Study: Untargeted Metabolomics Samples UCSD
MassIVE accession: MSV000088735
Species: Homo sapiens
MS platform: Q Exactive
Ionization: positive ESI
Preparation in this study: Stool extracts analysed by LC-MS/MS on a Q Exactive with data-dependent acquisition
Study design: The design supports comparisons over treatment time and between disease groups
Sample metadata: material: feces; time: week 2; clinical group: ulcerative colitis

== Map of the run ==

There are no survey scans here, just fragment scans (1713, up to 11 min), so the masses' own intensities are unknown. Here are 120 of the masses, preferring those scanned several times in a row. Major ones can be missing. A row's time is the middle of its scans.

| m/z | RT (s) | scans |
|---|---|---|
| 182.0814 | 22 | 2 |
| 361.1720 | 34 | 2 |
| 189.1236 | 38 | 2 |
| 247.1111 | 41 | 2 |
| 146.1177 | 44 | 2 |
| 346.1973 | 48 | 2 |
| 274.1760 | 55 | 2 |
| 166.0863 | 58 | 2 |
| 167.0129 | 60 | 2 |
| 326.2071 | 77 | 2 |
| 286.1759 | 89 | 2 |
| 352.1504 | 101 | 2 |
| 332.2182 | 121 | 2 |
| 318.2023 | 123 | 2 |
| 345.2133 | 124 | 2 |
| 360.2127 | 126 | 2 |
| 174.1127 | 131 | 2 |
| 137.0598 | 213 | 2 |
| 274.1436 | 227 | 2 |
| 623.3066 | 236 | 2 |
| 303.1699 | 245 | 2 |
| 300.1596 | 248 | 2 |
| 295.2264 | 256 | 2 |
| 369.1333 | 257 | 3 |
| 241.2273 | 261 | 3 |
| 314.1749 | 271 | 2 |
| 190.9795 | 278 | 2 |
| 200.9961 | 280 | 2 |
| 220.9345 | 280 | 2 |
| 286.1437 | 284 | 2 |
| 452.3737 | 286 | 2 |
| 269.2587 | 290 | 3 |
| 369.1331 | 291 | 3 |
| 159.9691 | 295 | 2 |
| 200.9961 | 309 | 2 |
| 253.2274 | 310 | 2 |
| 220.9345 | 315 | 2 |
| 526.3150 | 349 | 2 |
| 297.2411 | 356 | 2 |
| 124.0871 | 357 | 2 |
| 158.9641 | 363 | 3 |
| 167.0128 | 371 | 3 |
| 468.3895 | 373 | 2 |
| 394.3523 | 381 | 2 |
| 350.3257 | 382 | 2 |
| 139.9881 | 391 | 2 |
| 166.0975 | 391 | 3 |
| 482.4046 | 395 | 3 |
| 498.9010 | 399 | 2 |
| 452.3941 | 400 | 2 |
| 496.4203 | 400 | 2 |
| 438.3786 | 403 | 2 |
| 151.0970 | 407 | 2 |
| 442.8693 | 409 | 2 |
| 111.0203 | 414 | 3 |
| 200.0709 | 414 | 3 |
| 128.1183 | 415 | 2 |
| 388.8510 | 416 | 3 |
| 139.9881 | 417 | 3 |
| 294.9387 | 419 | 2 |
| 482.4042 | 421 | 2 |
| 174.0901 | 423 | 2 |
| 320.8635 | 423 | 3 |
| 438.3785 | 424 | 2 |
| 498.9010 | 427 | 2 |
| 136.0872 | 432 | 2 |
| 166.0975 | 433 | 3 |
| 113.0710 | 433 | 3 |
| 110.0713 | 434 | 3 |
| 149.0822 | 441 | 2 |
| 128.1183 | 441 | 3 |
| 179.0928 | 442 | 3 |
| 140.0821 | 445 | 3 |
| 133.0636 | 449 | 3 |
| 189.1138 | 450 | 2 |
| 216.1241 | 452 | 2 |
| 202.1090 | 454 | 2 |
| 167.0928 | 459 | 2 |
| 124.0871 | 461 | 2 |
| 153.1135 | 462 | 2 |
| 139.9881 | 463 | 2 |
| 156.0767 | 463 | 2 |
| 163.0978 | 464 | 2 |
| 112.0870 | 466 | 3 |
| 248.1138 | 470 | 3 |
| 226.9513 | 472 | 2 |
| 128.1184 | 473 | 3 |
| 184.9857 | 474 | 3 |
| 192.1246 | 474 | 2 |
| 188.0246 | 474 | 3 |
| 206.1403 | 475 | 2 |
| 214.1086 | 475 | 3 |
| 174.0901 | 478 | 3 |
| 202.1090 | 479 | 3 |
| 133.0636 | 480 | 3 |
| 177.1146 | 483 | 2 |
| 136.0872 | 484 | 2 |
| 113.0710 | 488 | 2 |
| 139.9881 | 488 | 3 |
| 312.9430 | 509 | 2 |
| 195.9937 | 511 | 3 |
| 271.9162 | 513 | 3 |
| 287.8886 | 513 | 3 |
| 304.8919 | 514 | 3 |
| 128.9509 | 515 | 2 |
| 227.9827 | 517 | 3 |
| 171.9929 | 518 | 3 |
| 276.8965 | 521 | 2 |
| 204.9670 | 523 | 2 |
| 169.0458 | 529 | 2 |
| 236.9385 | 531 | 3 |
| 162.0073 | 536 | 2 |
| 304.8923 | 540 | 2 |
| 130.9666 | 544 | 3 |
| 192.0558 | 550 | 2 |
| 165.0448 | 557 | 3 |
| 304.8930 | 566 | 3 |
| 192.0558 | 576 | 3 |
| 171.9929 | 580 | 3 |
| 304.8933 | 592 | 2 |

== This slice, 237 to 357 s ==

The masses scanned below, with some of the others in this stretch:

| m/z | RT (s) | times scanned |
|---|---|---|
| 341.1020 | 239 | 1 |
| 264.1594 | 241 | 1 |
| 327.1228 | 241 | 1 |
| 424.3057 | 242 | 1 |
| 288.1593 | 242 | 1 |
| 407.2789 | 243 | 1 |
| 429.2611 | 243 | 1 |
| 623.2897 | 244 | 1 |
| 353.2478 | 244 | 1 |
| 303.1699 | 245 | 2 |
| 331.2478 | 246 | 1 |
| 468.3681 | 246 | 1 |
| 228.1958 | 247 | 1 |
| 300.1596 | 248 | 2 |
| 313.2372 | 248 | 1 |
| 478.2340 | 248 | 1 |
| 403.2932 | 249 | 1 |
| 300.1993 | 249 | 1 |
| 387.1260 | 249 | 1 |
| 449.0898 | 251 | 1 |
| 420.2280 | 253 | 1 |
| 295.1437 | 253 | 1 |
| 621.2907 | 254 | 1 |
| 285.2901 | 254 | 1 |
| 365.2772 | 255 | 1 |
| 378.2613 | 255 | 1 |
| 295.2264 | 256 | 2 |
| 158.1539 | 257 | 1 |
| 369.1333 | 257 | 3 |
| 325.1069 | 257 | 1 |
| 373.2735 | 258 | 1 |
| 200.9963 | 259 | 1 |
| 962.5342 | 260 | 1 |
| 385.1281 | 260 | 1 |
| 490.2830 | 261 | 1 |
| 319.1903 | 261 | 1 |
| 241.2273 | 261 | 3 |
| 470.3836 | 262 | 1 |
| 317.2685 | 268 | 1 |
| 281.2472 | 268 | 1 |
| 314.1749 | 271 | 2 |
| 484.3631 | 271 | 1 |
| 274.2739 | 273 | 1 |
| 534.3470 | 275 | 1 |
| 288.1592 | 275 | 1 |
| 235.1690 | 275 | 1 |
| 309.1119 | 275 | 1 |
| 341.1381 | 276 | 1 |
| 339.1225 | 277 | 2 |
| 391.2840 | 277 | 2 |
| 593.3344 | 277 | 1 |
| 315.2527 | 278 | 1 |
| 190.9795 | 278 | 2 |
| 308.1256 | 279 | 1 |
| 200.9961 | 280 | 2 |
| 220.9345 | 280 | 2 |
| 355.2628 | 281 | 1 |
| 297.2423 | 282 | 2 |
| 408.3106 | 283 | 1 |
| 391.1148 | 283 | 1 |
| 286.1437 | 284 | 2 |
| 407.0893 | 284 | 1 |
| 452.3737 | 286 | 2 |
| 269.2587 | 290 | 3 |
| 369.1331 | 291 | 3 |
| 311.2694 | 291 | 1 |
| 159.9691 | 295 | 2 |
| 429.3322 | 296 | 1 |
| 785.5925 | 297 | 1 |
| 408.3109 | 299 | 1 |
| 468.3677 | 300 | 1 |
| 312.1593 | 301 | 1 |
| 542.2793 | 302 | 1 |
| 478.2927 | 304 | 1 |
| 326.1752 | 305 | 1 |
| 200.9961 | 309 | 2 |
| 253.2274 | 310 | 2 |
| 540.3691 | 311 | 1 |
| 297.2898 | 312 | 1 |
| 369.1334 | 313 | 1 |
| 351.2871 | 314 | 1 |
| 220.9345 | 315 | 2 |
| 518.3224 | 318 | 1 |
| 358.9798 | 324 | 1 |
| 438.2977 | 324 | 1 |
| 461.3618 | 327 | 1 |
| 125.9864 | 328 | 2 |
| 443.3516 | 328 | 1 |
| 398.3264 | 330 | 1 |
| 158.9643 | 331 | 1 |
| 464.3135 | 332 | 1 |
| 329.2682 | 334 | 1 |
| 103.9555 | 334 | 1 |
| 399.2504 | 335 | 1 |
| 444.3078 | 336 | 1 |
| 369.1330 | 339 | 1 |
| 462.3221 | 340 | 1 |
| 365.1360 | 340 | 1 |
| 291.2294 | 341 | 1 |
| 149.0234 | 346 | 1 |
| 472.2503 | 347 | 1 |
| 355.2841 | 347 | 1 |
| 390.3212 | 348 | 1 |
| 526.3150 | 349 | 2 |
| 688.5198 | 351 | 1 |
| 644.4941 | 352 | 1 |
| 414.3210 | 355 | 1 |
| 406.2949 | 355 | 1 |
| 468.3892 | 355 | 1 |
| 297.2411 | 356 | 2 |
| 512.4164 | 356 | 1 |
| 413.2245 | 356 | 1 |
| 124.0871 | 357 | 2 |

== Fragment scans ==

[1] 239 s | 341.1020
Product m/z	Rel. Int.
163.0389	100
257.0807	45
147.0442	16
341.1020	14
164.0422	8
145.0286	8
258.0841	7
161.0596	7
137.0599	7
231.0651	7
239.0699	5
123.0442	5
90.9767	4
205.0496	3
Ion C19H17O6+, likely [M+H]+ of C19H16O6; structure open. (p = 0.96).
Peaks:
  341.1020: C19H17O6+ precursor
  257.0807: C15H13O4+ (C4H4O2 lost)
  239.0699: C15H11O3+
  231.0651: C13H11O4+
  163.0389: C9H7O3+
  161.0596: C10H9O2+
  147.0442: C9H7O2+
  145.0286: C9H5O2+
  137.0599: C8H9O2+
  123.0442: C7H7O2+
Possible structures for C19H16O6 [M+H]+ (probability):
  tetrahydroxycurcumin, O=C(C=Cc1ccc(O)c(O)c1)CC(=O)C=Cc1ccc(O)c(O)c1 0.49
  O=C(C=Cc1cc(O)ccc1O)CC(=O)C=Cc1cccc(O)c1O 0.05
  O=C(C=Cc1ccc(O)c(O)c1)CC(=O)C=Cc1cc(O)ccc1O 0.04
  something else 0.42

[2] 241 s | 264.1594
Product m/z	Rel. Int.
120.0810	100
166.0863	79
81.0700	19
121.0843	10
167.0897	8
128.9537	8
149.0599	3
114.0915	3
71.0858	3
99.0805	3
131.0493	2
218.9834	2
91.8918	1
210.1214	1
Neutral formula C15H21NO3 ([M+H]+); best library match Phe-C6:0, SMILES CCCCCC(=O)NC(Cc1ccccc1)C(=O)O.
Peaks:
  166.0863: C9H12NO2+ from *NC(Cc1ccccc1)C(=O)O
  149.0599: C9H9O2+ from *C(Cc1ccccc1)C(=O)O
  131.0493: C9H7O+
  120.0810: C8H10N+ phenylalanine immonium
  99.0805: C6H11O+ from *C(=O)CCCCC
  71.0858: C5H11+ from *CCCCC

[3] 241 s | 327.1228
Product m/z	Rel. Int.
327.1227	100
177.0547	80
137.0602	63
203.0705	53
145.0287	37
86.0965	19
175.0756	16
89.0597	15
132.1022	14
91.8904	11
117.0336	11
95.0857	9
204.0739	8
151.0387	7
Small ions: 151.0387 C8H7O3+, 137.0602 C8H9O2+, 132.1022 C6H14NO2+, 95.0857 C7H11+, 89.0597 C4H9O2+, 86.0965 C5H12N+. Commonly read as 89.0597 (polyethylene glycol unit), 86.0965 (leucine or isoleucine immonium), though other structures fit. No confident formula. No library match.

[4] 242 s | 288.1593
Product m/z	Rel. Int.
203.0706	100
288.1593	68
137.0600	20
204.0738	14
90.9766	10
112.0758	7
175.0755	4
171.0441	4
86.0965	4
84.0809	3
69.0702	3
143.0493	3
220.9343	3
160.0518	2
The ion is C17H22NO3+. (p = 1.00).
Peaks:
  288.1593: C17H22NO3+ precursor
  203.0706: C12H11O3+ (C5H11N lost)
  175.0755: C11H11O2+
  137.0600: C8H9O2+
  112.0758: C6H10NO+

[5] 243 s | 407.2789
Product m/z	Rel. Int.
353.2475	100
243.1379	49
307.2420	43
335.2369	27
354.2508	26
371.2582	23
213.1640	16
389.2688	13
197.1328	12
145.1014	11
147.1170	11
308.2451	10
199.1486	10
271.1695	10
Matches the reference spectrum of 3-alpha-7-beta-12-keto. Formula C24H38O5, ion [M+H]+, structure CC(CCC(=O)O)C1CCC2C3C(O)CC4CC(O)CCC4(C)C3CC(=O)C12C.
Peaks:
  389.2688: C24H37O4+ (H2O lost)
  371.2582: C24H35O3+ (2 H2O lost)
  353.2475: C24H33O2+ (3 H2O lost)
  335.2369: C24H31O+
  307.2420: C23H31+
  213.1640: C16H21+
  199.1486: C15H19+
  197.1328: C15H17+
  147.1170: C11H15+
  145.1014: C11H13+

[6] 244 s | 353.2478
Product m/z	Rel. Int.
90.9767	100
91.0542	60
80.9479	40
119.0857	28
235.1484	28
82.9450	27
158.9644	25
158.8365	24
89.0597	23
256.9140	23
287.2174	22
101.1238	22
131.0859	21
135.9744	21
The ion is C24H33O2+. This scan alone may not settle the call.

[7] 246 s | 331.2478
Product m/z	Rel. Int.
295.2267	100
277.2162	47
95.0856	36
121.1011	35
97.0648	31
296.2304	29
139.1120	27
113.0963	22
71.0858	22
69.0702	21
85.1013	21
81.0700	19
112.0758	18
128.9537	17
Ion C18H35O5+, likely [M+H]+ of C18H34O5; structure open. (p = 0.94).
Peaks:
  295.2267: C18H31O3+ (2 H2O lost)
  277.2162: C18H29O2+ (3 H2O lost)
  139.1120: C9H15O+
  121.1011: C9H13+
  113.0963: C7H13O+
  97.0648: C6H9O+
  95.0856: C7H11+
  85.1013: C6H13+
  81.0700: C6H9+
  71.0858: C5H11+
  69.0702: C5H9+

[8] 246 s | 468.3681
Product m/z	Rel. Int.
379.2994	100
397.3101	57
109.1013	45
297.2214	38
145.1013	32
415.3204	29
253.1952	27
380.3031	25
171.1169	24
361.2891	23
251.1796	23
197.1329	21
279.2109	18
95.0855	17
Ion C27H50NO5+, likely [M+NH4]+ of C27H46O5; structure open. (p = 0.95).
Peaks:
  415.3204: C27H43O3+ (2 H2O + NH3 lost)
  397.3101: C27H41O2+
  379.2994: C27H39O+
  253.1952: C19H25+
  251.1796: C19H23+
  197.1329: C15H17+
  171.1169: C13H15+
  145.1013: C11H13+
  109.1013: C8H13+
  95.0855: C7H11+

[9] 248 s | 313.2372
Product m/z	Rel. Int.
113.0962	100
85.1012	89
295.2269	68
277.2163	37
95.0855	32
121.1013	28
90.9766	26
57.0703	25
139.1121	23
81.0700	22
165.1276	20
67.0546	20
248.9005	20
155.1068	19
Appears at about the same time as scan 7, and the two masses fit one molecule, C18H34O5, as [M+H]+ there and [M+H-H2O]+ here. The ion is then C18H33O4+.
Peaks:
  295.2269: C18H31O3+ (H2O lost)
  277.2163: C18H29O2+ (2 H2O lost)
  165.1276: C11H17O+
  155.1068: C9H15O2+
  139.1121: C9H15O+
  121.1013: C9H13+
  113.0962: C7H13O+
  95.0855: C7H11+
  85.1012: C6H13+
  81.0700: C6H9+
  67.0546: C5H7+
  57.0703: C4H9+
Possible structures for C18H32O4 [M+H]+ (probability):
  10,12-dioxooctadecanoic acid, CCCCCCC(=O)CC(=O)CCCCCCCCC(=O)O 0.13
  something else 0.87

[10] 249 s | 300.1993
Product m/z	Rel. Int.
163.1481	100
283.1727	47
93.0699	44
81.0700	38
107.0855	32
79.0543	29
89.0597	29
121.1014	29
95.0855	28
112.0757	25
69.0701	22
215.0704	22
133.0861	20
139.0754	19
The ion is C16H30NO2S+. (p = 0.93).
Peaks:
  283.1727: C16H27O2S+ (NH3 lost)
  163.1481: C12H19+
  139.0754: C8H11O2+
  121.1014: C9H13+
  112.0757: C6H10NO+
  107.0855: C8H11+
  95.0855: C7H11+
  93.0699: C7H9+
  81.0700: C6H9+
  79.0543: C6H7+
  69.0701: C5H9+

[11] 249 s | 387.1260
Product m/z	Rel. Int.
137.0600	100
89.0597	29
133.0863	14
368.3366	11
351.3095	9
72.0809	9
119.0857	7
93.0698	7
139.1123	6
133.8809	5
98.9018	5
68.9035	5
Candidate ion formulas, none certain: C15H24NaO10+, score 0.52; C21H23O5S+, score 0.30. Top candidate: [M+Na]+ of C15H24O10. If C15H24NaO10+: fragment formulas: 139.1123 C9H15O+, 137.0600 C8H9O2+, 133.0863 C6H13O3+, 119.0857 C9H11+, 93.0698 C7H9+, 89.0597 C4H9O2+. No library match.

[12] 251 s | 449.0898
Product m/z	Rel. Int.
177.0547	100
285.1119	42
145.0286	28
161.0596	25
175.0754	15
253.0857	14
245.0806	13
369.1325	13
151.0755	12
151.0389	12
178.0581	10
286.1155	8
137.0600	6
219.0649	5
[M+H]+ of C21H20O9S, probably curcumin sulfate, COc1cc(C=CC(=O)CC(=O)C=Cc2ccc(OS(=O)(=O)O)c(OC)c2)ccc1O. (p = 0.80).
Peaks:
  369.1325: C21H21O6+ from *Oc1ccc(C=CC(=O)CC(=O)C=Cc2ccc(O)c(OC)c2)cc1OC
  285.1119: C17H17O4+
  253.0857: C16H13O3+
  245.0806: C14H13O4+ from *C=CC(=O)CC(=O)C=Cc1ccc(O)c(OC)c1
  219.0649: C12H11O4+ from *C(=O)CC(=O)C=Cc1ccc(O)c(OC)c1
  177.0547: C10H9O3+ feruloyl acylium
  175.0754: C11H11O2+
  161.0596: C10H9O2+
  151.0755: C9H11O2+ from *C=Cc1ccc(O)c(OC)c1
  151.0389: C8H7O3+
  145.0286: C9H5O2+
  137.0600: C8H9O2+
Possible structures for C21H20O9S [M+H]+ (probability):
  curcumin sulfate, COc1cc(C=CC(=O)CC(=O)C=Cc2ccc(OS(=O)(=O)O)c(OC)c2)ccc1O 0.80
  something else 0.20

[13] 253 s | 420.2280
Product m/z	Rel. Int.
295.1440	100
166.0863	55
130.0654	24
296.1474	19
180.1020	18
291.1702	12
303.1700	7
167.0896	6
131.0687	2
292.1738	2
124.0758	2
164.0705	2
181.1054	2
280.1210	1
Best ion formula, uncertain: C25H30N3O3+. (p = 0.61).
Peaks:
  303.1700: C17H23N2O3+
  295.1440: C18H19N2O2+
  291.1702: C16H23N2O3+
  180.1020: C10H14NO2+
  166.0863: C9H12NO2+
  130.0654: C9H8N+

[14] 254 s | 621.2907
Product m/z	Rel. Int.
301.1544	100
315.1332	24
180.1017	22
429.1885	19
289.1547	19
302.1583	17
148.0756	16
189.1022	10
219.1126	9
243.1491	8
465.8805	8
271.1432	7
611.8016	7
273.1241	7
Ion C33H41N4O8+, likely [M+H]+ of C33H40N4O8; structure open. This scan alone may not settle the call. (p = 0.75).
Peaks:
  429.1885: C22H27N3O6+•
  315.1332: C17H19N2O4+
  301.1544: C17H21N2O3+
  289.1547: C16H21N2O3+
  273.1241: C15H17N2O3+
  243.1491: C15H19N2O+
  219.1126: C12H15N2O2+
  189.1022: C11H13N2O+
  180.1017: C10H14NO2+
  148.0756: C9H10NO+

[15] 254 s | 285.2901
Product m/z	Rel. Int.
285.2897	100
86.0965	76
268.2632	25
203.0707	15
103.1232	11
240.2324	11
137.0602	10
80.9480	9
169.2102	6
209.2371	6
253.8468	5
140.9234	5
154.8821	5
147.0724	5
Ion C17H37N2O+, likely [M+H]+ of C17H36N2O; structure open. (p = 0.99).
Peaks:
  285.2897: C17H37N2O+ precursor
  268.2632: C17H34NO+ (NH3 lost)
  240.2324: C15H30NO+ (C2H7N lost)
  103.1232: C5H15N2+
  86.0965: C5H12N+

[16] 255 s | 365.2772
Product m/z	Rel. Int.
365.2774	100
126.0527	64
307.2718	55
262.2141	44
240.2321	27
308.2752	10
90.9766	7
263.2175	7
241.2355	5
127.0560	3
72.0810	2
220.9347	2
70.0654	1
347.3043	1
Lauramidopropyl betaine, CCCCCCCCCCCC(=O)NCCC[N+](C)(C)CC(=O)[O-] or a close isomer (C19H38N2O3, [M+Na]+). (p = 0.92).
Peaks:
  365.2774: C19H38N2NaO3+ precursor
  307.2718: C17H36N2NaO+ (C2H2O2 lost)
  262.2141: C15H29NNaO+
  240.2321: C15H30NO+
  126.0527: C4H9NNaO2+

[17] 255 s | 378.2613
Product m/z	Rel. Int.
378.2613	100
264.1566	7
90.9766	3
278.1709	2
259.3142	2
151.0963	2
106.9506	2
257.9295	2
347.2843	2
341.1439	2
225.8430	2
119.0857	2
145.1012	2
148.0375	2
Best ion formula, uncertain: C20H37NNaO4+. This scan alone may not settle the call.

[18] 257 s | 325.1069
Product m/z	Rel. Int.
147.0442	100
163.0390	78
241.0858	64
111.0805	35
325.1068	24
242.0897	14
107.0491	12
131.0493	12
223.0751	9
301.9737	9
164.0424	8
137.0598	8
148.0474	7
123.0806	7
[M+H]+ of C19H16O5; a weak lead is O=C(C=Cc1ccc(O)cc1)CC(=O)C=Cc1ccc(O)c(O)c1 or something close to it. (p = 0.52).
Peaks:
  325.1068: C19H17O5+ precursor
  241.0858: C15H13O3+ (C4H4O2 lost)
  223.0751: C15H11O2+
  163.0390: C9H7O3+
  147.0442: C9H7O2+
  137.0598: C8H9O2+
  131.0493: C9H7O+
  123.0806: C8H11O+
  111.0805: C7H11O+
  107.0491: C7H7O+
Possible structures for C19H16O5 [M+H]+ (probability):
  O=C(C=Cc1ccc(O)cc1)CC(=O)C=Cc1ccc(O)c(O)c1 0.32
  O=C(C=Cc1ccccc1O)C=C(O)C=Cc1ccc(O)c(O)c1 0.06
  O=C(C=Cc1ccc(O)cc1)CC(=O)C=Cc1c(O)cccc1O 0.04
  something else 0.58

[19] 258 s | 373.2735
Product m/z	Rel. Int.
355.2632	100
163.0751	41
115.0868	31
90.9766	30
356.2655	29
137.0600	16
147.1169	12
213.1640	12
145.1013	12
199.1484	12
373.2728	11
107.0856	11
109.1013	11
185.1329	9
[M+H-2H2O]+ of C24H40O5; best candidate, uncertain: cholic acid, CC(CCC(=O)O)C1CCC2C3C(O)CC4CC(O)CCC4(C)C3CC(O)C12C. (p = 0.58).
Peaks:
  373.2728: C24H37O3+ precursor
  355.2632: C24H35O2+ (H2O lost)
  213.1640: C16H21+
  199.1484: C15H19+
  185.1329: C14H17+
  163.0751: C10H11O2+
  147.1169: C11H15+
  145.1013: C11H13+
  137.0600: C8H9O2+
  109.1013: C8H13+
  107.0856: C8H11+
Possible structures (probability):
  cholic acid, CC(CCC(=O)O)C1CCC2C3C(O)CC4CC(O)CCC4(C)C3CC(O)C12C as [M+H-2H2O]+ 0.58
  Apocholic acid, CC(CCC(=O)O)C1CCC2=C3CCC4CC(O)CCC4(C)C3CC(O)C21C as [M+H-H2O]+ 0.09
  CC(C(=O)OCCO)C1CCC2C3C(O)CC4CC(O)CCC4(C)C3CCC12C as [M+H-2H2O]+ 0.05
  avicholic acid, CC(CCC(=O)O)C1C(O)CC2C3C(O)CC4CC(O)CCC4(C)C3CCC21C as [M+H-2H2O]+ 0.03
  something else 0.25

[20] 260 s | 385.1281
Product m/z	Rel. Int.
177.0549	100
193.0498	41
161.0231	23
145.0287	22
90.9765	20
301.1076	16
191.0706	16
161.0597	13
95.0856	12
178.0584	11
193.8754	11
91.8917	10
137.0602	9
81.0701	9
Ion C21H21O7+, likely [M+H]+ of C21H20O7; structure open. (p = 0.94). Likely class: Diarylheptanoids.
Peaks:
  301.1076: C17H17O5+ (C4H4O2 lost)
  193.0498: C10H9O4+
  191.0706: C11H11O3+
  177.0549: C10H9O3+
  161.0597: C10H9O2+
  161.0231: C9H5O3+
  145.0287: C9H5O2+
  137.0602: C8H9O2+
  95.0856: C7H11+
  81.0701: C6H9+
Possible structures for C21H20O7 [M+H]+ (probability):
  COc1cc(C=CC(=O)CC(=O)C=Cc2cc(O)c(O)c(OC)c2)ccc1O 0.14
  something else 0.86

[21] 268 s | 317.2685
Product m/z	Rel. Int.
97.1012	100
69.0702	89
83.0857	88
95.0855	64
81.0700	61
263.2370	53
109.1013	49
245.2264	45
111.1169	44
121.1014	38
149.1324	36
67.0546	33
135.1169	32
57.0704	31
Ion C18H37O4+, likely [M+H]+ of C18H36O4; structure open. (p = 0.97).
Peaks:
  263.2370: C18H31O+ (3 H2O lost)
  245.2264: C18H29+
  149.1324: C11H17+
  135.1169: C10H15+
  121.1014: C9H13+
  111.1169: C8H15+
  109.1013: C8H13+
  97.1012: C7H13+
  95.0855: C7H11+
  83.0857: C6H11+
  81.0700: C6H9+
  69.0702: C5H9+
  67.0546: C5H7+
  57.0704: C4H9+

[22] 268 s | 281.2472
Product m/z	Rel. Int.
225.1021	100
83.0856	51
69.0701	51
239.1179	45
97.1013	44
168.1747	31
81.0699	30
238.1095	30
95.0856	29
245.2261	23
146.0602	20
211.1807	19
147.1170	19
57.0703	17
Comes out with scan 21, and the two masses fit one molecule, C18H36O4, as [M+H]+ there and [M+H-2H2O]+ here. So this ion is probably C18H33O2+.
Peaks:
  245.2261: C18H29+ (2 H2O lost)
  147.1170: C11H15+
  97.1013: C7H13+
  95.0856: C7H11+
  83.0856: C6H11+
  81.0699: C6H9+
  69.0701: C5H9+
  57.0703: C4H9+

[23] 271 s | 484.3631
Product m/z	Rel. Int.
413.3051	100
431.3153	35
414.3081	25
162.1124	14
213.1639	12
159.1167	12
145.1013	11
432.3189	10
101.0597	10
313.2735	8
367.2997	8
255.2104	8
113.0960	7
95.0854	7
Ion C27H50NO6+, likely [M+NH4]+ of C27H46O6; structure open. (p = 0.94). Likely class: Steroids and steroid derivatives.
Peaks:
  431.3153: C27H43O4+ (2 H2O + NH3 lost)
  413.3051: C27H41O3+
  367.2997: C26H39O+
  313.2735: C19H37O3+
  255.2104: C19H27+
  213.1639: C16H21+
  162.1124: C7H16NO3+
  159.1167: C12H15+
  145.1013: C11H13+
  113.0960: C7H13O+
  101.0597: C5H9O2+
  95.0854: C7H11+
Possible structures for C27H46O6 [M+NH4]+ (probability):
  CC(CCC(O)C(C)C(=O)O)C1CCC2C3C(O)CC4CC(O)CCC4(C)C3CC(O)C12C 0.13
  CC(CCCC(C)(O)C(=O)O)C1CCC2C3C(O)CC4CC(O)CCC4(C)C3CC(O)C12C 0.11
  CC(CCC(O)C(C)C(=O)O)C1C(O)CC2C3C(O)CC4CC(O)CCC4(C)C3CCC21C 0.03
  something else 0.73

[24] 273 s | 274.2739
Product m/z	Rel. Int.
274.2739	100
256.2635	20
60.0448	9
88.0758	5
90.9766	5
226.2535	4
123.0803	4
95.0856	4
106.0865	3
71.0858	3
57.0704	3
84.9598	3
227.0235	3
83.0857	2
The ion is C16H36NO2+. (p = 1.00).
Peaks:
  274.2739: C16H36NO2+ precursor
  256.2635: C16H34NO+ (H2O lost)
  226.2535: C15H32N+ (CH4O2 lost)
  106.0865: C4H12NO2+
  95.0856: C7H11+
  88.0758: C4H10NO+
  83.0857: C6H11+
  71.0858: C5H11+
  60.0448: C2H6NO+
  57.0704: C4H9+
Possible structures for C16H32O2 [M+NH4]+ (probability):
  Palmitic acid, CCCCCCCCCCCCCCCC(=O)O 0.21
  something else 0.79

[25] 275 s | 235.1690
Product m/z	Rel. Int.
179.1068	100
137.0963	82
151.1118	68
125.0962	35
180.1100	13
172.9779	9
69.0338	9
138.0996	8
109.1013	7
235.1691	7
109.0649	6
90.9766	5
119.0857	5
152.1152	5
Ion C15H23O2+, likely [M+H]+ of C15H22O2; structure open. (p = 0.71).
Peaks:
  235.1691: C15H23O2+ precursor
  179.1068: C11H15O2+ (C4H8 lost)
  151.1118: C10H15O+ (C5H8O lost)
  137.0963: C9H13O+ (C6H10O lost)
  125.0962: C8H13O+
  119.0857: C9H11+
  109.1013: C8H13+
  109.0649: C7H9O+
  69.0338: C4H5O+
Possible structures for C15H22O2 [M+H]+ (probability):
  CC(C)=CC(=O)CC(C)C1CCC(C)=CC1=O 0.25
  3,7,11-trimethyl-9-oxododeca-2,7,10-trienal, CC(C)=CC(=O)C=C(C)CCCC(C)=CC=O 0.04
  CC(C)=CC(=O)CC1(C)C2CCC1(C)C(=O)C2 0.03
  something else 0.68

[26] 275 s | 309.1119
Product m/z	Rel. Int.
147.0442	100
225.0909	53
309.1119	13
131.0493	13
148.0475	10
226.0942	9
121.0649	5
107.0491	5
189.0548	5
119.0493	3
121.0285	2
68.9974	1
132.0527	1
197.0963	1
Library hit: Bisdemethoxycurcumin; C19H16O4; [M+H]+; O=C(C=Cc1ccc(O)cc1)CC(=O)C=Cc1ccc(O)cc1. The isomer 5-hydroxy-1,7-bis(4-hydroxyphenyl)hepta-1,4,6-trien-3-one (O=C(C=Cc1ccc(O)cc1)C=C(O)C=Cc1ccc(O)cc1) fits about as well.
Peaks:
  309.1119: C19H17O4+ precursor
  225.0909: C15H13O2+ (C4H4O2 lost)
  197.0963: C14H13O+
  189.0548: C11H9O3+
  147.0442: C9H7O2+
  131.0493: C9H7O+
  121.0649: C8H9O+
  121.0285: C7H5O2+
  119.0493: C8H7O+
  107.0491: C7H7O+
  68.9974: C3HO2+

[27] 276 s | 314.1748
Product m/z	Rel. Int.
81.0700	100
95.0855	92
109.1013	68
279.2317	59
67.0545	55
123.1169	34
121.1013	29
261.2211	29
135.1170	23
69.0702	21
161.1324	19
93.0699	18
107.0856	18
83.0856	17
The ion is C19H24NO3+. (p = 0.97).
Peaks:
  161.1324: C12H17+
  135.1170: C10H15+
  123.1169: C9H15+
  121.1013: C9H13+
  109.1013: C8H13+
  107.0856: C8H11+
  95.0855: C7H11+
  93.0699: C7H9+
  83.0856: C6H11+
  81.0700: C6H9+
  69.0702: C5H9+
  67.0545: C5H7+

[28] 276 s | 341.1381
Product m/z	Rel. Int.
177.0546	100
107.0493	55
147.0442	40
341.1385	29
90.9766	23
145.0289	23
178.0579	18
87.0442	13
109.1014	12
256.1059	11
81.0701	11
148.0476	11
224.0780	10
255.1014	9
Ion C20H21O5+, likely [M+H]+ of C20H20O5; structure open. (p = 0.93).
Peaks:
  341.1385: C20H21O5+ precursor
  255.1014: C16H15O3+ (C4H6O2 lost)
  177.0546: C10H9O3+
  147.0442: C9H7O2+
  145.0289: C9H5O2+
  109.1014: C8H13+
  107.0493: C7H7O+
  87.0442: C4H7O2+
  81.0701: C6H9+
Possible structures for C20H20O5 [M+H]+ (probability):
  COc1cc(C=CC(=O)CC(=O)CCc2ccc(O)cc2)ccc1O 0.53
  something else 0.47

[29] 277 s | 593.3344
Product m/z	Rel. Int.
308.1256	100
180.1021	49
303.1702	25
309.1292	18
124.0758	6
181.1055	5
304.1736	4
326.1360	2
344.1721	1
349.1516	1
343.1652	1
[M+H]+ of C33H44N4O6; best candidate, uncertain: Urobilinogen, CCC1=C(C)C(Cc2[nH]c(Cc3[nH]c(CC4NC(=O)C(C)=C4CC)c(C)c3CCC(=O)O)c(CCC(=O)O)c2C)NC1=O. (p = 0.63).
Peaks:
  308.1256: C16H20O6+•
  303.1702: C17H23N2O3+
  180.1021: C10H14NO2+
  124.0758: C7H10NO+
Possible structures for C33H44N4O6 [M+H]+ (probability):
  Urobilinogen, CCC1=C(C)C(Cc2[nH]c(Cc3[nH]c(CC4NC(=O)C(C)=C4CC)c(C)c3CCC(=O)O)c(CCC(=O)O)c2C)NC1=O 0.63
  CCC1=C(C)C(Cc2[nH]c(Cc3[nH]c(CC4NC(=O)C(CC)=C4C)c(C)c3CCC(=O)O)c(CCC(=O)O)c2C)NC1=O 0.04
  something else 0.33

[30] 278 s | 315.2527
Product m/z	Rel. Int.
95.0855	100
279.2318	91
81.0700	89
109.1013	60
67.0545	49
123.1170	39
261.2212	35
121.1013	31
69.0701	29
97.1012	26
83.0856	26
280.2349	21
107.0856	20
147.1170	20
Ion C18H35O4+, likely [M+H]+ of C18H34O4; structure open. (p = 0.80).
Peaks:
  279.2318: C18H31O2+ (2 H2O lost)
  261.2212: C18H29O+ (3 H2O lost)
  147.1170: C11H15+
  123.1170: C9H15+
  121.1013: C9H13+
  109.1013: C8H13+
  107.0856: C8H11+
  97.1012: C7H13+
  95.0855: C7H11+
  83.0856: C6H11+
  81.0700: C6H9+
  69.0701: C5H9+
  67.0545: C5H7+
Possible structures for C18H34O4 [M+H]+ (probability):
  18-hydroxy-(9,10)-epoxy-octadecanoate, O=C(O)CCCCCCCC1OC1CCCCCCCCO 0.10
  something else 0.90

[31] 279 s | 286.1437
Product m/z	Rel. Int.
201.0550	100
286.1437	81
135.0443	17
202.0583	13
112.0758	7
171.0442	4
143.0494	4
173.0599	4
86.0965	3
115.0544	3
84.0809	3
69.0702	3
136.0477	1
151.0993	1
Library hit: Piperine; C17H19NO3; [M+H]+; O=C(C=CC=Cc1ccc2c(c1)OCO2)N1CCCCC1.
Peaks:
  286.1437: C17H20NO3+ precursor
  201.0550: C12H9O3+ from *C(=O)C=CC=Cc1ccc2c(c1)OCO2
  173.0599: C11H9O2+ from *C=CC=Cc1ccc2c(c1)OCO2
  171.0442: C11H7O2+
  143.0494: C10H7O+
  135.0443: C8H7O2+
  115.0544: C9H7+
  112.0758: C6H10NO+ from *C(=O)N1CCCCC1
  86.0965: C5H12N+ from *N1CCCCC1
  84.0809: C5H10N+ tetrahydropyridinium (piperidine type)

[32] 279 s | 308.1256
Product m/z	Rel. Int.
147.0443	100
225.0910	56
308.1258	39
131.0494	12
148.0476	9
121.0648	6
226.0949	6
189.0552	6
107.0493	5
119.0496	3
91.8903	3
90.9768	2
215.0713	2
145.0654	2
Comes out with scan 31, and the two masses fit one molecule, C17H19NO3, as [M+H]+ there and [M+Na]+ here. [M+Na]+ of C17H19NO3, probably Piperine, O=C(C=CC=Cc1ccc2c(c1)OCO2)N1CCCCC1. This ion alone may not settle the call. (p = 0.86).
Peaks:
  308.1258: C17H19NNaO3+ precursor
  225.0910: C15H13O2+ (C2H6NNaO lost)
  189.0552: C11H9O3+
  147.0443: C9H7O2+ from *C=Cc1ccc2c(c1)OCO2
  131.0494: C9H7O+
  121.0648: C8H9O+
  107.0493: C7H7O+

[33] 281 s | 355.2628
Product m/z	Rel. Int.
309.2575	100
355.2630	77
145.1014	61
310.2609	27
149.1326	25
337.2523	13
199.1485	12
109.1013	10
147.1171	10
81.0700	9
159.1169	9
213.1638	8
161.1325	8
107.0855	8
The ion is C24H35O2+. (p = 1.00).
Peaks:
  355.2630: C24H35O2+ precursor
  337.2523: C24H33O+ (H2O lost)
  309.2575: C23H33+ (CH2O2 lost)
  213.1638: C16H21+
  199.1485: C15H19+
  161.1325: C12H17+
  159.1169: C12H15+
  149.1326: C11H17+
  147.1171: C11H15+
  145.1014: C11H13+
  109.1013: C8H13+
  107.0855: C8H11+
  81.0700: C6H9+

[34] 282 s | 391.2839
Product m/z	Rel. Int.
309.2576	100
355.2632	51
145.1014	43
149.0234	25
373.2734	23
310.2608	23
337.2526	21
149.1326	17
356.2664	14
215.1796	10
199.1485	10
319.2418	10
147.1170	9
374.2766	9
12-Ketolithocholic acid, C24H38O4, [M+H]+, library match (level 2). SMILES C(CC(=O)O)C(C)C1CCC2C3CCC4CC(O)CCC4(C)C3CC(=O)C12C.
Peaks:
  373.2734: C24H37O3+ (H2O lost)
  355.2632: C24H35O2+ (2 H2O lost)
  337.2526: C24H33O+ (3 H2O lost)
  319.2418: C24H31+
  309.2576: C23H33+
  215.1796: C16H23+
  199.1485: C15H19+
  149.1326: C11H17+
  147.1170: C11H15+
  145.1014: C11H13+

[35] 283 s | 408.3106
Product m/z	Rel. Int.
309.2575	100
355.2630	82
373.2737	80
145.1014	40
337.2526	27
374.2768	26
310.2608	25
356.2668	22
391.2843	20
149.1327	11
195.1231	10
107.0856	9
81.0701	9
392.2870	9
[M+NH4]+ of C24H38O4; best candidate, uncertain: 12-Ketolithocholic acid, CC(CCC(=O)O)C1CCC2C3CCC4CC(O)CCC4(C)C3CC(=O)C12C. (p = 0.58). Likely class: Steroids and steroid derivatives.
Peaks:
  391.2843: C24H39O4+ (NH3 lost)
  373.2737: C24H37O3+ (H2O + NH3 lost)
  355.2630: C24H35O2+ (2 H2O + NH3 lost)
  337.2526: C24H33O+
  309.2575: C23H33+
  149.1327: C11H17+
  145.1014: C11H13+
  107.0856: C8H11+
  81.0701: C6H9+
Possible structures for C24H38O4 [M+NH4]+ (probability):
  12-Ketolithocholic acid, CC(CCC(=O)O)C1CCC2C3CCC4CC(O)CCC4(C)C3CC(=O)C12C 0.58
  7beta-Hydroxy-12-oxo-5beta-cholan-24-oic Acid, CC(CCC(=O)O)C1CCC2C3C(O)CC4CCCCC4(C)C3CC(=O)C12C 0.07
  3a,7k-chenodeoxy-cholic-acid, CC(CCC(=O)O)C1CCC2C3C(=O)CC4CC(O)CCC4(C)C3CCC12C 0.06
  something else 0.29

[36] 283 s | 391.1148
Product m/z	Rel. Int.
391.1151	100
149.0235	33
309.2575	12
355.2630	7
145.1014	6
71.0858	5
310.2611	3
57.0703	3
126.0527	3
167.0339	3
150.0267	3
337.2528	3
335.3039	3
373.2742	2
Ion C21H20NaO6+, likely [M+Na]+ of C21H20O6; structure open. (p = 0.83).
Peaks:
  391.1151: C21H20NaO6+ precursor
  167.0339: C8H7O4+
  149.0235: C8H5O3+
  145.1014: C11H13+
  71.0858: C5H11+
  57.0703: C4H9+

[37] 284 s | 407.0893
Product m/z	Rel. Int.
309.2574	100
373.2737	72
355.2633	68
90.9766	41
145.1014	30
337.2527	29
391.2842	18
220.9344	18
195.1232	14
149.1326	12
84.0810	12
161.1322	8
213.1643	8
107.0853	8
Comes out with scan 36, and together they fit one molecule, C21H20O6, as [M+Na]+ there and [M+K]+ here. Going by this scan only: Small ions: 161.1322 C12H17+, 149.1326 C11H17+, 145.1014 C11H13+, 107.0853 C8H11+, 84.0810 C5H10N+. No confident formula. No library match.

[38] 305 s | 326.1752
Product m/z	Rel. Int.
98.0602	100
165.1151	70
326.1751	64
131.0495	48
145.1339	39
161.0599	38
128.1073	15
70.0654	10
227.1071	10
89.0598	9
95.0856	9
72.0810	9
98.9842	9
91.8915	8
[M+H]+ of C20H23NO3; best candidate, uncertain: O=C(C=CC=CCCC=Cc1ccc2c(c1)OCO2)N1CCCC1. (p = 0.63).
Peaks:
  326.1751: C20H24NO3+ precursor
  227.1071: C15H15O2+ (C5H9NO lost)
  165.1151: C10H15NO+•
  161.0599: C10H9O2+
  131.0495: C9H7O+
  128.1073: C7H14NO+
  98.0602: C5H8NO+
  95.0856: C7H11+
  72.0810: C4H10N+
  70.0654: C4H8N+
Possible structures for C20H23NO3 [M+H]+ (probability):
  O=C(C=CC=CCCC=Cc1ccc2c(c1)OCO2)N1CCCC1 0.63
  something else 0.37

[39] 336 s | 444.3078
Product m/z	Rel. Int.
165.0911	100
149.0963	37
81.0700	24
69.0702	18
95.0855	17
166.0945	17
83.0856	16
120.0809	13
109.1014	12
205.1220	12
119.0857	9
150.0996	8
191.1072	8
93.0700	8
Ion C20H47NO7P+, likely [M+NH4]+ of C20H43O7P; structure open. This scan alone may not settle the call. (p = 0.81).
Peaks:
  205.1220: C13H17O2+
  191.1072: C12H15O2+
  165.0911: C10H13O2+
  149.0963: C10H13O+
  119.0857: C9H11+
  109.1014: C8H13+
  95.0855: C7H11+
  93.0700: C7H9+
  83.0856: C6H11+
  81.0700: C6H9+
  69.0702: C5H9+

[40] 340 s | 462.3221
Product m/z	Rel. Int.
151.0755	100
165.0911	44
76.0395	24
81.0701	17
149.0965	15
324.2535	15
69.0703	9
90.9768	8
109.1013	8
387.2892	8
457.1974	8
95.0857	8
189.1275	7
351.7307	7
Best ion formula, uncertain: C27H44NO5+. (p = 0.76).
Peaks:
  387.2892: C25H39O3+ (C2H5NO2 lost)
  324.2535: C19H34NO3+
  189.1275: C13H17O+
  165.0911: C10H13O2+
  151.0755: C9H11O2+
  149.0965: C10H13O+
  109.1013: C8H13+
  95.0857: C7H11+
  81.0701: C6H9+
  76.0395: C2H6NO2+
  69.0703: C5H9+

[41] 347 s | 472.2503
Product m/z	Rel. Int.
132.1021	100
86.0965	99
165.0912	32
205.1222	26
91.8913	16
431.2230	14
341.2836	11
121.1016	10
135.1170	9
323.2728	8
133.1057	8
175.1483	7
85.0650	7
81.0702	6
Small ions: 165.0912 C10H13O2+, 135.1170 C10H15+, 132.1021 C6H14NO2+, 121.1016 C9H13+, 86.0965 C5H12N+, 85.0650 C5H9O+, 81.0702 C6H9+. Commonly read as 86.0965 (leucine or isoleucine immonium), though other structures fit. No confident formula. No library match.

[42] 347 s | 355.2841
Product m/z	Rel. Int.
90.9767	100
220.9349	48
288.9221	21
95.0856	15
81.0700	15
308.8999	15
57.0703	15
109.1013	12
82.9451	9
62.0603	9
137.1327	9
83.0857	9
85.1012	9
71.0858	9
The ion is C21H39O4+. This scan alone may not settle the call. Much of the strong signal is not assigned to this ion.

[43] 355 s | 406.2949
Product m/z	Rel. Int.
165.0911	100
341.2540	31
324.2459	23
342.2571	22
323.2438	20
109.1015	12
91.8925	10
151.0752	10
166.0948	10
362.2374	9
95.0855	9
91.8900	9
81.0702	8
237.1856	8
Best ion formula, uncertain: C24H40NO4+. (p = 0.90).
Peaks:
  324.2459: C23H32O+•
  237.1856: C15H25O2+
  165.0911: C10H13O2+
  151.0752: C9H11O2+
  109.1015: C8H13+
  95.0855: C7H11+
  81.0702: C6H9+

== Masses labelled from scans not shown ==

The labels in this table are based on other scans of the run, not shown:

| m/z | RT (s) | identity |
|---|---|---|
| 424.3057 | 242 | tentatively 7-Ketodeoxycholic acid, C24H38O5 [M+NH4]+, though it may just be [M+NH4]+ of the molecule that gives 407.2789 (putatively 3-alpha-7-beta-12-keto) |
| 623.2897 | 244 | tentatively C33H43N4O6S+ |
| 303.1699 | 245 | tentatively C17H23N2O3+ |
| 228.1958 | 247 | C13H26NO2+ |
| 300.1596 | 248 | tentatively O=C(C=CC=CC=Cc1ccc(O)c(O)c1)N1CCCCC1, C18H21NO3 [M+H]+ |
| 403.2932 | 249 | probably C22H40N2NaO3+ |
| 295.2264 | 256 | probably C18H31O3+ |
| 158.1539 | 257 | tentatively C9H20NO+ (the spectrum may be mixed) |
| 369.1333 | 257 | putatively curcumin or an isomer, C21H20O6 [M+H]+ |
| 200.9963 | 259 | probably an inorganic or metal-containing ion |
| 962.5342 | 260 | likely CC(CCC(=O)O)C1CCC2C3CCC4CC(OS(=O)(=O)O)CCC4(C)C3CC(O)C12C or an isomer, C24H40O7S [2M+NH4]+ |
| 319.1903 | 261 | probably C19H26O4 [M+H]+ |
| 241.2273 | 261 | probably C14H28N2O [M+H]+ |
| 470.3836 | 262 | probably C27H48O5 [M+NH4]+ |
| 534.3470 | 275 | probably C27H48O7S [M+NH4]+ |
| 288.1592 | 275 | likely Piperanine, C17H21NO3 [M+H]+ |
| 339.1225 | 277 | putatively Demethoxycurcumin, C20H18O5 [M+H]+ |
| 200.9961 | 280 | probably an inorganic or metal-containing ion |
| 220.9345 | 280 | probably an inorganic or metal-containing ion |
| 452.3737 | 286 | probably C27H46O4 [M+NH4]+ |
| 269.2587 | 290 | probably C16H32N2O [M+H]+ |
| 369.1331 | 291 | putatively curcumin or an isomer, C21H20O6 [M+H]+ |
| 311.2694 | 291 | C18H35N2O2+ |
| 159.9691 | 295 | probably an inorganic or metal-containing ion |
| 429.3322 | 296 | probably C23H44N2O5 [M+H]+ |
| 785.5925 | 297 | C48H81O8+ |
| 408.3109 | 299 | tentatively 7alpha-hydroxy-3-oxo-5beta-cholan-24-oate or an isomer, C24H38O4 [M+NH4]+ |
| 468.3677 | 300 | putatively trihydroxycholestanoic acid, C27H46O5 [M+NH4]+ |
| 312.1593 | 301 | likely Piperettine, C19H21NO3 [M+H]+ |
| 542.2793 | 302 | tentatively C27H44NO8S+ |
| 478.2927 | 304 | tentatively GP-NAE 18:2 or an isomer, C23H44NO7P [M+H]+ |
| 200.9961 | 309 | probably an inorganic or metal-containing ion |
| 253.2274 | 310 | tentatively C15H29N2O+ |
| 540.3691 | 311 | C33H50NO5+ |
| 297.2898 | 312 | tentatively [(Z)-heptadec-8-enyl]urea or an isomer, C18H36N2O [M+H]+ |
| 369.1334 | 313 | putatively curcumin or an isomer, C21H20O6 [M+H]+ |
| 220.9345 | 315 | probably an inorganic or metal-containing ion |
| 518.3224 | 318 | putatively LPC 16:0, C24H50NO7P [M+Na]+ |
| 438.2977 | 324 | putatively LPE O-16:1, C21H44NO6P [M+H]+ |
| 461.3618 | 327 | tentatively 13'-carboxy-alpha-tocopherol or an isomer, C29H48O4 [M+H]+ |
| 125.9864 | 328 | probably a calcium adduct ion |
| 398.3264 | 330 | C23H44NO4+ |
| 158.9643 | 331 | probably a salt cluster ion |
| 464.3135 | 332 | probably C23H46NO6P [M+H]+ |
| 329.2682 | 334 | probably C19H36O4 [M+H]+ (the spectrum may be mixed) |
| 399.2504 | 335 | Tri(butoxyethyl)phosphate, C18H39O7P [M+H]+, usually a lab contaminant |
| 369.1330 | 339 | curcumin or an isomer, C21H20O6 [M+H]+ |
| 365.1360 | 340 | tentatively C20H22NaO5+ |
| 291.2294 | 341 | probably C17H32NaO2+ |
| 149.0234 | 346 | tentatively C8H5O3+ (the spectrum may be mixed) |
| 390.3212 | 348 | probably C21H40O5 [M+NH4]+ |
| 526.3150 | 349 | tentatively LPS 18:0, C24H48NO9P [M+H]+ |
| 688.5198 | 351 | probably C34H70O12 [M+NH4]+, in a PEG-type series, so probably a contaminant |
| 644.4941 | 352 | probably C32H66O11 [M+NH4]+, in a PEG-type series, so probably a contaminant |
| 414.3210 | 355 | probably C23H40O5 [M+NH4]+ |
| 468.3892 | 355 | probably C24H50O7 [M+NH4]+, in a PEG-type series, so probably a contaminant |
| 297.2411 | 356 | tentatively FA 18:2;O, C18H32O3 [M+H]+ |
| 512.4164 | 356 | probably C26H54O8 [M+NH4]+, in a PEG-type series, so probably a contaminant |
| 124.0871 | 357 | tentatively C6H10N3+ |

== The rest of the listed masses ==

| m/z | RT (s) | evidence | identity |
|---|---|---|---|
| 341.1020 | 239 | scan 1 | probably C19H16O6 [M+H]+ |
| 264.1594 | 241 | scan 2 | putatively Phe-C6:0, C15H21NO3 [M+H]+ |
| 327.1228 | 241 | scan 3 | unlabelled |
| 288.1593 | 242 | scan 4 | C17H22NO3+ |
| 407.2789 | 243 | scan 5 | putatively 3-alpha-7-beta-12-keto, C24H38O5 [M+H]+ |
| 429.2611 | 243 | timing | probably [M+Na]+ of the molecule that gives 407.2789 (putatively 3-alpha-7-beta-12-keto) |
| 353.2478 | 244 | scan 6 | probably C24H33O2+ |
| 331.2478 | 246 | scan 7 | probably C18H34O5 [M+H]+ |
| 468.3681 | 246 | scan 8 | probably C27H46O5 [M+NH4]+ |
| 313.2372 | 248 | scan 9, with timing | probably [M+H-H2O]+ of the molecule that gives 331.2478 (C18H34O5) |
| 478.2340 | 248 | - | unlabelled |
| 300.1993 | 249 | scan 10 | C16H30NO2S+ |
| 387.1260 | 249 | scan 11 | unlabelled |
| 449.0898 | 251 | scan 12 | likely curcumin sulfate, C21H20O9S [M+H]+ |
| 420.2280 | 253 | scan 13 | tentatively C25H30N3O3+ |
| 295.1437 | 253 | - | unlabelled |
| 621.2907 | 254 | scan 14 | probably C33H40N4O8 [M+H]+ |
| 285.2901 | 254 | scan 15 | probably C17H36N2O [M+H]+ |
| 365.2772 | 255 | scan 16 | Lauramidopropyl betaine or an isomer, C19H38N2O3 [M+Na]+, usually a lab contaminant |
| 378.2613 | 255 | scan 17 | tentatively C20H37NNaO4+ |
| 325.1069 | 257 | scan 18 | tentatively O=C(C=Cc1ccc(O)cc1)CC(=O)C=Cc1ccc(O)c(O)c1 or an isomer, C19H16O5 [M+H]+ |
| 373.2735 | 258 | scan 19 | tentatively cholic acid, C24H40O5 [M+H-2H2O]+ |
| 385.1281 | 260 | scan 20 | probably C21H20O7 [M+H]+ |
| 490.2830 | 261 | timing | probably [M+NH4]+ of the molecule that gives 962.5342 (C24H40O7S) |
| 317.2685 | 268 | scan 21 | probably C18H36O4 [M+H]+ |
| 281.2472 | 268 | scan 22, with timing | probably [M+H-2H2O]+ of the molecule that gives 317.2685 (C18H36O4) |
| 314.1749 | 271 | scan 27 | C19H24NO3+ |
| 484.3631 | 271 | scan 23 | probably C27H46O6 [M+NH4]+ |
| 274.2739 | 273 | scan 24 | C16H36NO2+ |
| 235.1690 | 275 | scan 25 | probably C15H22O2 [M+H]+ |
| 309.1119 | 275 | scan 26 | putatively Bisdemethoxycurcumin or an isomer, C19H16O4 [M+H]+ |
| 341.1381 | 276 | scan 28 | probably C20H20O5 [M+H]+ |
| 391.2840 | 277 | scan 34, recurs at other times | putatively 12-Ketolithocholic acid, C24H38O4 [M+H]+ (perhaps background, or a peak's tail) |
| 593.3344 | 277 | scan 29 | tentatively Urobilinogen, C33H44N4O6 [M+H]+ |
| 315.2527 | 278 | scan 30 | probably C18H34O4 [M+H]+ |
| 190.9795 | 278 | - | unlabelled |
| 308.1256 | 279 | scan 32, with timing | probably [M+Na]+ of the molecule that gives 286.1437 (putatively Piperine) |
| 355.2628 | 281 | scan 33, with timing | probably [M+H-2H2O]+ of the molecule that gives 408.3106 (tentatively 12-Ketolithocholic acid) |
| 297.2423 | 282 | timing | probably [M+H-H2O]+ of the molecule that gives 315.2527 (C18H34O4) |
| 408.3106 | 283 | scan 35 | tentatively 12-Ketolithocholic acid, C24H38O4 [M+NH4]+ |
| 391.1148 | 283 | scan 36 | probably C21H20O6 [M+Na]+ |
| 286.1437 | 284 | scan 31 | putatively Piperine, C17H19NO3 [M+H]+ |
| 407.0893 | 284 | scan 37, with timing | probably [M+K]+ of the molecule that gives 391.1148 (C21H20O6) |
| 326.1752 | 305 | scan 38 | tentatively O=C(C=CC=CCCC=Cc1ccc2c(c1)OCO2)N1CCCC1, C20H23NO3 [M+H]+ |
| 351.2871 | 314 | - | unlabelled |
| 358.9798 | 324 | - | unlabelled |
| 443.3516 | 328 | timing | probably [M+H-H2O]+ of the molecule that gives 461.3618 (tentatively 13'-carboxy-alpha-tocopherol or an isomer) |
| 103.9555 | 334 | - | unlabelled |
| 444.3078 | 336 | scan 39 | probably C20H43O7P [M+NH4]+ |
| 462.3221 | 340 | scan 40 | tentatively C27H44NO5+ |
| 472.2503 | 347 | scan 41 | unlabelled |
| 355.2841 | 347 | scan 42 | probably C21H39O4+ (the spectrum may be mixed) |
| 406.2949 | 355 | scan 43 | tentatively C24H40NO4+ |
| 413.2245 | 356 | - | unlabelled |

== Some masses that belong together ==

- At 243 s, 2 masses probably come from one molecule, putatively 3-alpha-7-beta-12-keto (C24H38O5): 407.2789 [M+H]+ and 429.2611 [M+Na]+.
- At 246 s, 2 masses probably come from one molecule, C18H34O5: 331.2478 [M+H]+ and 313.2372 [M+H-H2O]+.
- At 260 s, 2 masses probably come from one molecule, likely CC(CCC(=O)O)C1CCC2C3CCC4CC(OS(=O)(=O)O)CCC4(C)C3CC(O)C12C or an isomer (C24H40O7S): 962.5342 [2M+NH4]+ and 490.2830 [M+NH4]+.
- At 268 s, 2 masses probably come from one molecule, C18H36O4: 317.2685 [M+H]+ and 281.2472 [M+H-2H2O]+.
- At 278 s, 2 masses probably come from one molecule, C18H34O4: 315.2527 [M+H]+ and 297.2423 [M+H-H2O]+.
- At 283 s, 2 masses probably come from one molecule, tentatively 12-Ketolithocholic acid (C24H38O4): 408.3106 [M+NH4]+ and 355.2628 [M+H-2H2O]+.
- At 283 s, 2 masses probably come from one molecule, C21H20O6: 391.1148 [M+Na]+ and 407.0893 [M+K]+.
- At 284 s, 2 masses probably come from one molecule, putatively Piperine (C17H19NO3): 286.1437 [M+H]+ and 308.1256 [M+Na]+.
- At 327 s, 2 masses probably come from one molecule, tentatively 13'-carboxy-alpha-tocopherol or an isomer (C29H48O4): 461.3618 [M+H]+ and 443.3516 [M+H-H2O]+.